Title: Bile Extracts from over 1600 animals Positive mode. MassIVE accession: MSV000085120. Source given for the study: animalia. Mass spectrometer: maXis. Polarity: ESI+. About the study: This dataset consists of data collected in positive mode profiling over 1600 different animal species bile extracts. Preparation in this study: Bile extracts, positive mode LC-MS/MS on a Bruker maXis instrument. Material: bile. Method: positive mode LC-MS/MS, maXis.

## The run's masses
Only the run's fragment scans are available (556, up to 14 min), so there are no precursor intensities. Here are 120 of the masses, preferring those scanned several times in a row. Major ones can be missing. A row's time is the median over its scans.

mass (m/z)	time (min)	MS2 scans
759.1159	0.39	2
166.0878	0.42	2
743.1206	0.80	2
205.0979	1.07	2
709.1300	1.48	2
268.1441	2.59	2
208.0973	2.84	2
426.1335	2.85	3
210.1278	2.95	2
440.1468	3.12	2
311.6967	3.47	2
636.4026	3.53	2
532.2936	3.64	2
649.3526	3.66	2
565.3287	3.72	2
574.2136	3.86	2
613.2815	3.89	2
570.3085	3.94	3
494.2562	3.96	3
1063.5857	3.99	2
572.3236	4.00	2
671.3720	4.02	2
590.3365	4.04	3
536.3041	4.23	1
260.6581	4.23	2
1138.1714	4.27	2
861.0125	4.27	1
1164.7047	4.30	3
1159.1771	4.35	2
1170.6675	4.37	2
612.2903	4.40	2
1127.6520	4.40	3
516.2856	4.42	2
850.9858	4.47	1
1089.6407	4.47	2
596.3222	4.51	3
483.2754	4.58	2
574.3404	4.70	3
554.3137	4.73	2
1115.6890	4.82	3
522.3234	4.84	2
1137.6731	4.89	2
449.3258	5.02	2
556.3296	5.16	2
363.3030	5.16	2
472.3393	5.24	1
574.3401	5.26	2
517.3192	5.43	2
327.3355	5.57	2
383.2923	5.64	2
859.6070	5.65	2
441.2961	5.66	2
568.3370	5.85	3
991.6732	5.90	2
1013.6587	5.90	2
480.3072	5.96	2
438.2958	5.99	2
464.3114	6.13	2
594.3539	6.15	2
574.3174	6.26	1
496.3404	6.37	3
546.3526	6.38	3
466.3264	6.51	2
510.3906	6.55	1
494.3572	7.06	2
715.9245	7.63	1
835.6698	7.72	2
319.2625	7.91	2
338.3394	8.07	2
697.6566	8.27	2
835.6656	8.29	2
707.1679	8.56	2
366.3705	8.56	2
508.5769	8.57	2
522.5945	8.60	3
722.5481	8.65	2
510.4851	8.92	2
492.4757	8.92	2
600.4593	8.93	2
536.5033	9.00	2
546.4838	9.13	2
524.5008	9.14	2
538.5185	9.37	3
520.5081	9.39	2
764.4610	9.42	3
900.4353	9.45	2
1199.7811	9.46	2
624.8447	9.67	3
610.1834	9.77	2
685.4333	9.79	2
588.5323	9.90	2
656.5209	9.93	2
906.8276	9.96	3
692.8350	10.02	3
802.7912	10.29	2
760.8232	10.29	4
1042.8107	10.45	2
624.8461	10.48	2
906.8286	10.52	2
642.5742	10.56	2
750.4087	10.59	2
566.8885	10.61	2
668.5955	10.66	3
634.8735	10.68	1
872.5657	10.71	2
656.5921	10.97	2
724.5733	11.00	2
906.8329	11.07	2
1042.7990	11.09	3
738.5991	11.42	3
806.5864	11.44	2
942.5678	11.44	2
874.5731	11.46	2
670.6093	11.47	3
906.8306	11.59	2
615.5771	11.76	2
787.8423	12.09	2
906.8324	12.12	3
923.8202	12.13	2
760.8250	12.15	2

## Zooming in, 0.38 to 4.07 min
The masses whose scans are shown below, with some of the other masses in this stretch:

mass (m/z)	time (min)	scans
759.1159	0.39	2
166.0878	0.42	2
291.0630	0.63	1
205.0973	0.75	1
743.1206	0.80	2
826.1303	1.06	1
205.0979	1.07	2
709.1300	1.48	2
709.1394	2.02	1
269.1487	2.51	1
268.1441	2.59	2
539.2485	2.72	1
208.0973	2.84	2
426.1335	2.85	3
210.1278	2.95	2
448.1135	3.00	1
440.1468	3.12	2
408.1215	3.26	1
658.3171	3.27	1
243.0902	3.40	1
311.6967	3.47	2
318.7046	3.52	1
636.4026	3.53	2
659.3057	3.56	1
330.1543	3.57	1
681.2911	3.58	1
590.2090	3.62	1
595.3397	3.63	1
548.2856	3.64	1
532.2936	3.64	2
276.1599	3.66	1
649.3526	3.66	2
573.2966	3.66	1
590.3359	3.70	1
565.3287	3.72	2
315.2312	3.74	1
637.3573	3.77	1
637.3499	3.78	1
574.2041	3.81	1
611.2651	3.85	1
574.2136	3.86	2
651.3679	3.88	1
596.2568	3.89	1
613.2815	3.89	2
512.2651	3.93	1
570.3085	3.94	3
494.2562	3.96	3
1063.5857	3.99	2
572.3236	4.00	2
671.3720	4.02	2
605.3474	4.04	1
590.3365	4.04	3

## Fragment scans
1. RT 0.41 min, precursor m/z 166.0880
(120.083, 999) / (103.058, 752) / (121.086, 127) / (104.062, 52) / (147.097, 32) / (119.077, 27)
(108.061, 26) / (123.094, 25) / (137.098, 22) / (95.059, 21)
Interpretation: Mass differences fit CH2O2 to 120.083. Candidate ion formulas, none certain: C6H16NO2S+, score 0.43.

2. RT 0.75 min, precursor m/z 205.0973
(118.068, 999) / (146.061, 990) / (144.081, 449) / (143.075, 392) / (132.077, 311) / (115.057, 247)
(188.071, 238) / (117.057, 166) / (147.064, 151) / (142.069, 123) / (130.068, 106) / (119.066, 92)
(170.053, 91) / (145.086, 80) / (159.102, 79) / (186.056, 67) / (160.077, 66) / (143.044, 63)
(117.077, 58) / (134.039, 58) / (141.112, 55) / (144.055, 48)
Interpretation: Best ion formula, uncertain: C11H13N2O2+. A better scan would help confirm this.
Ranked candidates for C11H12N2O2 [M+H]+:
- Tryptophan, NC(Cc1c[nH]c2ccccc12)C(=O)O 0.19
- not listed 0.81
Annotated peaks:
- 144.081 C10H10N+ (CH3NO2 lost)
- 146.061 C9H8NO+ (C2H5NO lost)
- 160.077 C10H10NO+ (CH3NO lost)
- 188.071 C11H10NO2+ (NH3 lost)

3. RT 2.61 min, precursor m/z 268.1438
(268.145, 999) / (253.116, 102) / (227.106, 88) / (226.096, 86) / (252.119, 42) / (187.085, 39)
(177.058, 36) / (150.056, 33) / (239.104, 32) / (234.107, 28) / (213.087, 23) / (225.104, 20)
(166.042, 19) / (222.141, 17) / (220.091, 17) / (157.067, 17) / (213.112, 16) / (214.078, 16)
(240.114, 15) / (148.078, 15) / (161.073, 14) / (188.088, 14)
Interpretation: Best ion formula, uncertain: C16H18N3O+.

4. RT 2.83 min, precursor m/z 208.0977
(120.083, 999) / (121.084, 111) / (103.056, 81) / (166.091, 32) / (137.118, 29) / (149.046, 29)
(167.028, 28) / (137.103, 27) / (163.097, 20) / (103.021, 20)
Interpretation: Composition C11H14NO3+; not identified further. A better scan would help confirm this. Much of the strong signal is not assigned to this ion.

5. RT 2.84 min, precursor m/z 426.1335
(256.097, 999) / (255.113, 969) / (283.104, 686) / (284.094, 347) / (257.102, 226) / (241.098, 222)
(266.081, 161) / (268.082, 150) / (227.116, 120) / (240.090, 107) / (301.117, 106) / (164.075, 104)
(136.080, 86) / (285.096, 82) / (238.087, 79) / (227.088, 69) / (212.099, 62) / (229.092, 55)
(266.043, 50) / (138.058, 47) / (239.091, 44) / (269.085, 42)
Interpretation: Candidate ion formulas, none certain: C18H24N3O7S+, score 0.11.

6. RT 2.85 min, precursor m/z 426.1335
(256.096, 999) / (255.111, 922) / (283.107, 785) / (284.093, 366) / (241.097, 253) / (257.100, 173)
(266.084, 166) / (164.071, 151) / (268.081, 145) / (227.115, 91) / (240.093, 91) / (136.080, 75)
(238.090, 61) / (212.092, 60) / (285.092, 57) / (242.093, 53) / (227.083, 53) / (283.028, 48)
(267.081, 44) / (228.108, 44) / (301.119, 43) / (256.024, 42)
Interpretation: Candidate ion formulas, none certain: C18H24N3O7S+, score 0.11.

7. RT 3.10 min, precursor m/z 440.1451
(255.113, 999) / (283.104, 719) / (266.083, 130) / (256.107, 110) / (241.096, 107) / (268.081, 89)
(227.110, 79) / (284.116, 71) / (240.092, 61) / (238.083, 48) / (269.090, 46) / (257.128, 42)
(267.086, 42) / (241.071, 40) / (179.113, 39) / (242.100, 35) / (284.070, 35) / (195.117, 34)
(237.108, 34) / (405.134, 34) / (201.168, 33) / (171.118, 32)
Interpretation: Candidate ion formulas, none certain: C22H22N3O7+, score 0.09.

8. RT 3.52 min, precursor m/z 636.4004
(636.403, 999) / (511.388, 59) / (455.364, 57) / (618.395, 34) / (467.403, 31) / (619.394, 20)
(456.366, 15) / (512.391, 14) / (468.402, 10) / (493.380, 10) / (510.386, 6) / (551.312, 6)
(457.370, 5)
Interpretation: Mass differences fit H2O to 618.395. Candidate ion formulas, none certain: C35H59NO7P+, score 0.25.

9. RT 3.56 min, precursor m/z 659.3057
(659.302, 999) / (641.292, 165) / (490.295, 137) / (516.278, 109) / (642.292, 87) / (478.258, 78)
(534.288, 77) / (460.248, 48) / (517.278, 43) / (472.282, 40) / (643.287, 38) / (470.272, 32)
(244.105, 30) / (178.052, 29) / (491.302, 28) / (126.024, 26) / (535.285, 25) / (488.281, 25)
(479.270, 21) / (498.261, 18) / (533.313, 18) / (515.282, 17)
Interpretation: Candidate ion formulas, none certain: C36H43N4O8+, score 0.24.

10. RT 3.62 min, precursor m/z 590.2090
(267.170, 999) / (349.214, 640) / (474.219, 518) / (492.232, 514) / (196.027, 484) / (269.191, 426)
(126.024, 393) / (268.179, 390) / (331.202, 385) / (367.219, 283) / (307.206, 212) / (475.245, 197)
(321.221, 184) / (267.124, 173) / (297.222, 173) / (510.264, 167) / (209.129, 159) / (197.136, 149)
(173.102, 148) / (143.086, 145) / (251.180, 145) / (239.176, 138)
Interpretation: Mass differences fit H3PO4 to 492.232. Small ions: 143.086 C11H11+.

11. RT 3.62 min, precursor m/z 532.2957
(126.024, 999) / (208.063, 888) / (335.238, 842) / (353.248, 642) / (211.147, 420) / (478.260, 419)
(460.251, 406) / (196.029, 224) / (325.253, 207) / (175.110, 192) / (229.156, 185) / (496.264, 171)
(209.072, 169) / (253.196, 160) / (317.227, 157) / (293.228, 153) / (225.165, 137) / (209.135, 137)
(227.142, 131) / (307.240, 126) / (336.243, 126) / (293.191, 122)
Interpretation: Likely formula C26H45NO8S ([M+H]+, ion C26H46NO8S+). Likely class: Steroids and steroid derivatives.
Ranked candidates for C26H45NO8S [M+H]+:
- CC(CCC(=O)NCCS(=O)(=O)O)C1CCC2(O)C3C(O)CC4CC(O)CC(O)C4(C)C3CCC12C 0.04
- CC(CCC(=O)NCCS(=O)(=O)O)C1CCC2C3C(O)C(O)C4CC(O)CCC4(C)C3CC(O)C12C (in silico) 0.03
- CC(CCC(=O)NCCS(=O)(=O)O)C1C(O)CC2C3C(O)C(O)C4CC(O)CCC4(C)C3CCC21C (in silico) 0.03
- not listed 0.90
Annotated peaks:
- 196.029 C5H10NO5S+
- 208.063 C7H14NO4S+
- 211.147 C16H19+
- 227.142 C16H19O+
- 253.196 C19H25+
- 293.191 C18H29OS+
- 293.228 C19H33S+
- 307.240 C23H31+
- 460.251 C26H38NO4S+

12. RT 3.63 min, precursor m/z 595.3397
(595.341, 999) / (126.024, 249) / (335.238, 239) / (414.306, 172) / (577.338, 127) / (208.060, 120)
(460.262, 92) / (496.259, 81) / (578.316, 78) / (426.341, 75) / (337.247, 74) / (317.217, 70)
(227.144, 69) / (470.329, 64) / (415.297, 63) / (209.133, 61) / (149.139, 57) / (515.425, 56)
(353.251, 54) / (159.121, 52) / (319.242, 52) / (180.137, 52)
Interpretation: Mass differences fit NH3 to 578.316. Small ions: 149.139 C5H17N4O+.

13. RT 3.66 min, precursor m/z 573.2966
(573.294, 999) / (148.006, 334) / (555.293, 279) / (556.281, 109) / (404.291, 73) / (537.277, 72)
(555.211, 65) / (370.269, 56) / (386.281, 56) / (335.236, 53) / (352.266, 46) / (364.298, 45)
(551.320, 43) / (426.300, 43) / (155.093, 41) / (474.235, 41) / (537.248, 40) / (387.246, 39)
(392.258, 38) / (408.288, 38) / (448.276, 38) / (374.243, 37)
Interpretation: Mass differences fit H2O to 555.293, 2 H2O to 537.277.

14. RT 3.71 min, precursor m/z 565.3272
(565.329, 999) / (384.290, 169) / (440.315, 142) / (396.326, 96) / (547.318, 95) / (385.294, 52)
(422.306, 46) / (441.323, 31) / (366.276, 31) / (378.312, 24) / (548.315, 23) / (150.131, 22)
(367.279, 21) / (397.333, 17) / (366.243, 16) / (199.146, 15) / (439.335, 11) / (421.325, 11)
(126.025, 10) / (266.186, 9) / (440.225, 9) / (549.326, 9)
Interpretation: Mass differences fit H2O to 547.318. Candidate ion formulas, none certain: C33H45N2O6+, score 0.22.

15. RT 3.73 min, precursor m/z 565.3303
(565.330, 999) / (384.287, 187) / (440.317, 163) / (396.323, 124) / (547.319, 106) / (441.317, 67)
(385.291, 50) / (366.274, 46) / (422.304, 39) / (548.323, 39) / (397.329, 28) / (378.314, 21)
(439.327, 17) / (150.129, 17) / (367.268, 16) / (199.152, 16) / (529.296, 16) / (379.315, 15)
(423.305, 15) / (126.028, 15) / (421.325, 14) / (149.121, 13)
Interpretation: Mass differences fit H2O to 547.319. Small ions: 150.129 C10H16N+.

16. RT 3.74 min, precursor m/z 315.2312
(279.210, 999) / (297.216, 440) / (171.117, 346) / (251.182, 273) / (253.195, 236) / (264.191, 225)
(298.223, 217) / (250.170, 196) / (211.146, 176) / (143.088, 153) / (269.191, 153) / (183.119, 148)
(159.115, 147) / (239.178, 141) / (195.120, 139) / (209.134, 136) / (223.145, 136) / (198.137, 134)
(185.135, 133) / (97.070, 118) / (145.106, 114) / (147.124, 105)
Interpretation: Composition C21H31O2+; not identified further.
Annotated peaks:
- 159.115 C12H15+
- 171.117 C13H15+
- 211.146 C16H19+
- 239.178 C18H23+ (C3H8O2 lost)
- 251.182 C19H23+
- 253.195 C19H25+ (C2H6O2 lost)
- 269.191 C19H25O+ (C2H6O lost)
- 279.210 C21H27+ (2 H2O lost)

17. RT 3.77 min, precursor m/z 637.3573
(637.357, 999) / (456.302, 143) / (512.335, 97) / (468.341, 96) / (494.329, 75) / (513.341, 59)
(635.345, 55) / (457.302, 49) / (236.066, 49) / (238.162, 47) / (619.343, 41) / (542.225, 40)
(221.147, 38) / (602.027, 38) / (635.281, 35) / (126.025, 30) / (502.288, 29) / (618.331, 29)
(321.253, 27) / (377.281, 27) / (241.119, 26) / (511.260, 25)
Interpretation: Candidate ion formulas, none certain: C35H49N4O7+, score 0.12.

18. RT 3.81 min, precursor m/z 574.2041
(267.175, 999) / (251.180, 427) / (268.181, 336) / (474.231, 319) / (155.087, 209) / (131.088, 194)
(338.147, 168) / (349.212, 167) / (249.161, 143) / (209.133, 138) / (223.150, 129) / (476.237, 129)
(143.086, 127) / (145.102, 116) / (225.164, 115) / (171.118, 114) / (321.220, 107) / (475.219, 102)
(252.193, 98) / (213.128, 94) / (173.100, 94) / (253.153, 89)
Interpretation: Small ions: 143.086 C11H11+.

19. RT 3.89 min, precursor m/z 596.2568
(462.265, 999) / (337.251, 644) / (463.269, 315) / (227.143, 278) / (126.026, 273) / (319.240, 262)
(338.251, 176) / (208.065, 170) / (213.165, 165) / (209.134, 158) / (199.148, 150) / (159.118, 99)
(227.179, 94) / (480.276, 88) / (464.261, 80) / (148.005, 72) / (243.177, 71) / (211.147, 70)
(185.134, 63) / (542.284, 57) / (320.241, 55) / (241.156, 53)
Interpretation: [M+H]+ of C26H45NO10S2; a weak lead is 3-Sulfocholyltaurine, CC(CCC(=O)NCCS(=O)(=O)O)C1CCC2C3C(O)CC4CC(OS(=O)(=O)O)CCC4(C)C3CC(O)C12C or something close to it. Likely class: Steroids and steroid derivatives.
Ranked candidates for C26H45NO10S2 [M+H]+:
- 3-Sulfocholyltaurine, CC(CCC(=O)NCCS(=O)(=O)O)C1CCC2C3C(O)CC4CC(OS(=O)(=O)O)CCC4(C)C3CC(O)C12C 0.40
- CC(CCC(=O)NCCS(=O)(=O)O)C1CCC2C3C(OS(=O)(=O)O)CC4CC(O)CCC4(C)C3CC(O)C12C 0.13
- CC(CCC(=O)NCCS(=O)(=O)O)C1CCC2C3C(OS(=O)(=O)O)C(O)C4CC(O)CCC4(C)C3CCC12C 0.06
- not listed 0.41
Annotated peaks:
- 148.005 C4H6NO3S+
- 159.118 C12H15+
- 199.148 C15H19+
- 208.065 C7H14NO4S+
- 211.147 C16H19+
- 213.165 C16H21+
- 227.143 C16H19O+
- 227.179 C17H23+
- 319.240 C24H31+
- 337.251 C24H33O+

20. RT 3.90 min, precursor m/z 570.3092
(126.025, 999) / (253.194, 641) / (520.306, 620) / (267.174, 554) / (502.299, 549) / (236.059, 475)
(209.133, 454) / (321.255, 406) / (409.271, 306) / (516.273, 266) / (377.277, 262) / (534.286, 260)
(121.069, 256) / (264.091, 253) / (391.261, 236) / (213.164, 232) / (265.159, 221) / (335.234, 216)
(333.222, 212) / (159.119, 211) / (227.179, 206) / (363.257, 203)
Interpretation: Best ion formula, uncertain: C29H48NO8S+.
Annotated peaks:
- 121.069 C5H13OS+
- 159.119 C9H19S+
- 209.133 C16H17+
- 213.164 C16H21+
- 227.179 C17H23+
- 236.059 C8H14NO5S+
- 253.194 C19H25+
- 264.091 C10H18NO5S+
- 265.159 C19H21O+
- 267.174 C19H23O+
- 321.255 C24H33+
- 333.222 C21H33OS+
- 391.261 C27H35O2+
- 409.271 C27H37O3+
- 516.273 C29H42NO5S+ (3 H2O lost)
- 534.286 C29H44NO6S+ (2 H2O lost)

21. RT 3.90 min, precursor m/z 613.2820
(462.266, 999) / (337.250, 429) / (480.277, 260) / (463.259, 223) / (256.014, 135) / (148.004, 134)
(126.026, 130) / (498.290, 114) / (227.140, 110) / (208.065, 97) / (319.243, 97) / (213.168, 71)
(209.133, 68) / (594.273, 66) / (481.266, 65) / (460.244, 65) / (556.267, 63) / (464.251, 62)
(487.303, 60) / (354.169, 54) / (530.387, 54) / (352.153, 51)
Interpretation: Elutes with scan 19, and the two masses fit one molecule, C26H45NO10S2, as [M+H]+ there and [M+NH4]+ here. The ion is then C26H49N2O10S2+.
Ranked candidates for C26H45NO10S2 [M+NH4]+:
- 3-Sulfocholyltaurine, CC(CCC(=O)NCCS(=O)(=O)O)C1CCC2C3C(O)CC4CC(OS(=O)(=O)O)CCC4(C)C3CC(O)C12C 0.23
- CC(CCC(=O)NCCS(=O)(=O)O)C1CCC2C3C(OS(=O)(=O)O)CC4CC(O)CCC4(C)C3CC(O)C12C 0.09
- CC(CCC(=O)NCCS(=O)(=O)O)C1CCC2C3C(OS(=O)(=O)O)C(O)C4CC(O)CCC4(C)C3CCC12C 0.04
- not listed 0.64
Annotated peaks:
- 208.065 C7H14NO4S+
- 213.168 C13H25S+
- 227.140 C11H19N2O3+
- 256.014 C6H10NO8S+
- 481.266 C23H45O6S2+
- 498.290 C23H48NO6S2+
- 556.267 C24H46NO9S2+ (C2H3NO lost)

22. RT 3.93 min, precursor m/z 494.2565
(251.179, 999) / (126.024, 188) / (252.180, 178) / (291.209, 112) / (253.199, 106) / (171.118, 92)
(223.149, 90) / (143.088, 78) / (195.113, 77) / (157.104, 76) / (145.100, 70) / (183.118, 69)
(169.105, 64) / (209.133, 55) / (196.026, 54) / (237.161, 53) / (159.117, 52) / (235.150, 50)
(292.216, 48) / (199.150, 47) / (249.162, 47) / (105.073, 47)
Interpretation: Best ion formula, uncertain: C26H40NO6S+. Likely class: Steroids and steroid derivatives. A better scan would help confirm this.
Annotated peaks:
- 105.073 C5H13S+
- 126.024 C2H8NO3S+
- 143.088 C8H15S+
- 145.100 C11H13+
- 157.104 C9H17S+
- 159.117 C12H15+
- 169.105 C10H17S+
- 171.118 C13H15+
- 183.118 C14H15+
- 209.133 C16H17+
- 249.162 C19H21+
- 251.179 C19H23+
- 253.199 C16H29S+
- 291.209 C22H27+

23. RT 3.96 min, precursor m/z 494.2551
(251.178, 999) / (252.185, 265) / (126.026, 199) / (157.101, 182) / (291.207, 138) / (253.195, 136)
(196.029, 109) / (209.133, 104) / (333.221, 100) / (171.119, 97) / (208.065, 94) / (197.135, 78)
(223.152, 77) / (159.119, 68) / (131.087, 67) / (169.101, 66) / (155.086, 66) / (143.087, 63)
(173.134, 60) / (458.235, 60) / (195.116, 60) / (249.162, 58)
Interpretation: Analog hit: (((3a,7a,12a)-3,7,12-trihydroxy-24-oxocholan-22-en-24-yl)amino)ethanesulfonic acid | CC(C=CC(=O)NCCS(=O)(=O)O)C1CCC2C3C(O)CC4CC(O)CCC4(C)C3CC(O)C12C | [M+H-H2O]+ | delta -2.0157 | -H2. 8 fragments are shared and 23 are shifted. That gives C26H40NO6S+. Treat the relationship as a lead only.
Annotated peaks:
- 131.087 C10H11+
- 143.087 C11H11+
- 155.086 C12H11+
- 157.101 C12H13+
- 159.119 C9H19S+
- 169.101 C13H13+
- 171.119 C10H19S+
- 173.134 C13H17+
- 195.116 C15H15+
- 209.133 C16H17+
- 223.152 C14H23S+
- 249.162 C19H21+
- 251.178 C19H23+
- 253.195 C19H25+
- 333.221 C24H29O+
- 458.235 C26H36NO4S+ (2 H2O lost)

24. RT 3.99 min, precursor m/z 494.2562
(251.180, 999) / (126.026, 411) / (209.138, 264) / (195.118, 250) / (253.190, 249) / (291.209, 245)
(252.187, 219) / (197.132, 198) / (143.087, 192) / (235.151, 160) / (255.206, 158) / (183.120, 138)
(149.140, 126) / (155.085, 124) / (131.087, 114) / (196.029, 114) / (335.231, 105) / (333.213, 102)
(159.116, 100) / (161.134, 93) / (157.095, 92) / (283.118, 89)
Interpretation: Composition C26H40NO6S+; not identified further. Likely class: Steroids and steroid derivatives. A better scan would help confirm this.
Annotated peaks:
- 131.087 C10H11+
- 143.087 C11H11+
- 155.085 C12H11+
- 159.116 C12H15+
- 161.134 C12H17+
- 183.120 C11H19S+
- 195.118 C15H15+
- 196.029 C5H10NO5S+
- 197.132 C15H17+
- 251.180 C19H23+
- 283.118 C14H19O6+
- 291.209 C22H27+

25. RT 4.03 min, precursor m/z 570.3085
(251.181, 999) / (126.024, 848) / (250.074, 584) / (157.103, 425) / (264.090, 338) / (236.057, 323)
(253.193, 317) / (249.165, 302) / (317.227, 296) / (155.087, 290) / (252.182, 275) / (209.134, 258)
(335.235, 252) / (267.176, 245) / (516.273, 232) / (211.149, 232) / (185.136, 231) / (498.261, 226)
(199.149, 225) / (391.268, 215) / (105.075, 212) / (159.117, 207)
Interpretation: Best ion formula, uncertain: C29H48NO8S+. A better scan would help confirm this.
Annotated peaks:
- 105.075 C5H13S+
- 157.103 C9H17S+
- 159.117 C12H15+
- 185.136 C11H21S+
- 199.149 C15H19+
- 211.149 C16H19+
- 249.165 C19H21+
- 250.074 C9H16NO5S+
- 253.193 C19H25+
- 264.090 C10H18NO5S+
- 317.227 C21H33S+
- 516.273 C29H42NO5S+ (3 H2O lost)

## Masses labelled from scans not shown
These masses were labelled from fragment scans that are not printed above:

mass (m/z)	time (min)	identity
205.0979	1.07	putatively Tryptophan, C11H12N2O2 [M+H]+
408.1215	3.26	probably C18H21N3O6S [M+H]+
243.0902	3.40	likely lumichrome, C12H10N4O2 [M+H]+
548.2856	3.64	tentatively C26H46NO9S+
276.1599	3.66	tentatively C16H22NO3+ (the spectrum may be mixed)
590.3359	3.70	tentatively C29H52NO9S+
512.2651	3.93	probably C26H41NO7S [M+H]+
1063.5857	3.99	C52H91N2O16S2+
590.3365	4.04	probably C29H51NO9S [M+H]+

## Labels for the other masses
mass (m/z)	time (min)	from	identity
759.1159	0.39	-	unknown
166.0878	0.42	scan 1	unknown
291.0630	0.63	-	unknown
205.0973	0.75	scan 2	tentatively C11H13N2O2+
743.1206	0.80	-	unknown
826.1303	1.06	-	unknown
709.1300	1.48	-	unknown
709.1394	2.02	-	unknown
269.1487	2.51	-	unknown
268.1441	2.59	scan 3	tentatively C16H18N3O+
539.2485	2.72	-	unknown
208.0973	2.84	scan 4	probably C11H14NO3+ (the spectrum may be mixed)
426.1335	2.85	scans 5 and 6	unknown
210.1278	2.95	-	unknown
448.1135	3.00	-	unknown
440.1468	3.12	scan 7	unknown
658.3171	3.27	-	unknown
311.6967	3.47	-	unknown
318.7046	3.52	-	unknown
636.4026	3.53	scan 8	unknown
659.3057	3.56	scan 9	unknown
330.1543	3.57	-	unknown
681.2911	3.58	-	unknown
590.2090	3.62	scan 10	unknown
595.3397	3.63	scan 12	unknown
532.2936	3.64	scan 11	probably C26H45NO8S [M+H]+
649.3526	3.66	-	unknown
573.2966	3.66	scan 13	unknown
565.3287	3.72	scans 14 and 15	unknown
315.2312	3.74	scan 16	C21H31O2+
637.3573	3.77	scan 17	unknown
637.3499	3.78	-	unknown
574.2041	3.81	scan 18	unknown
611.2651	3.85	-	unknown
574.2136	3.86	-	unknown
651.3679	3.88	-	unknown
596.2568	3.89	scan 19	tentatively 3-Sulfocholyltaurine or an isomer, C26H45NO10S2 [M+H]+
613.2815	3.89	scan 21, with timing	probably [M+NH4]+ of the molecule that gives 596.2568 (tentatively 3-Sulfocholyltaurine or an isomer)
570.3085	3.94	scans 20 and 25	tentatively C29H48NO8S+
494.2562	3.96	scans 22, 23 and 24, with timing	probably [M+H-H2O]+ of the molecule that gives 512.2651 (C26H41NO7S)
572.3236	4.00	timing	probably [M+H-H2O]+ of the molecule that gives 590.3365 (C29H51NO9S)
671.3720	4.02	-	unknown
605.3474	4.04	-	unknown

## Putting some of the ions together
- At 3.89 min, 2 masses probably come from one molecule, tentatively 3-Sulfocholyltaurine or an isomer (C26H45NO10S2): 596.2568 [M+H]+ and 613.2815 [M+NH4]+.
- At 3.93 min, 2 masses probably come from one molecule, C26H41NO7S: 512.2651 [M+H]+ and 494.2562 [M+H-H2O]+.
- At 4.04 min, 2 masses probably come from one molecule, C29H51NO9S: 590.3365 [M+H]+ and 572.3236 [M+H-H2O]+.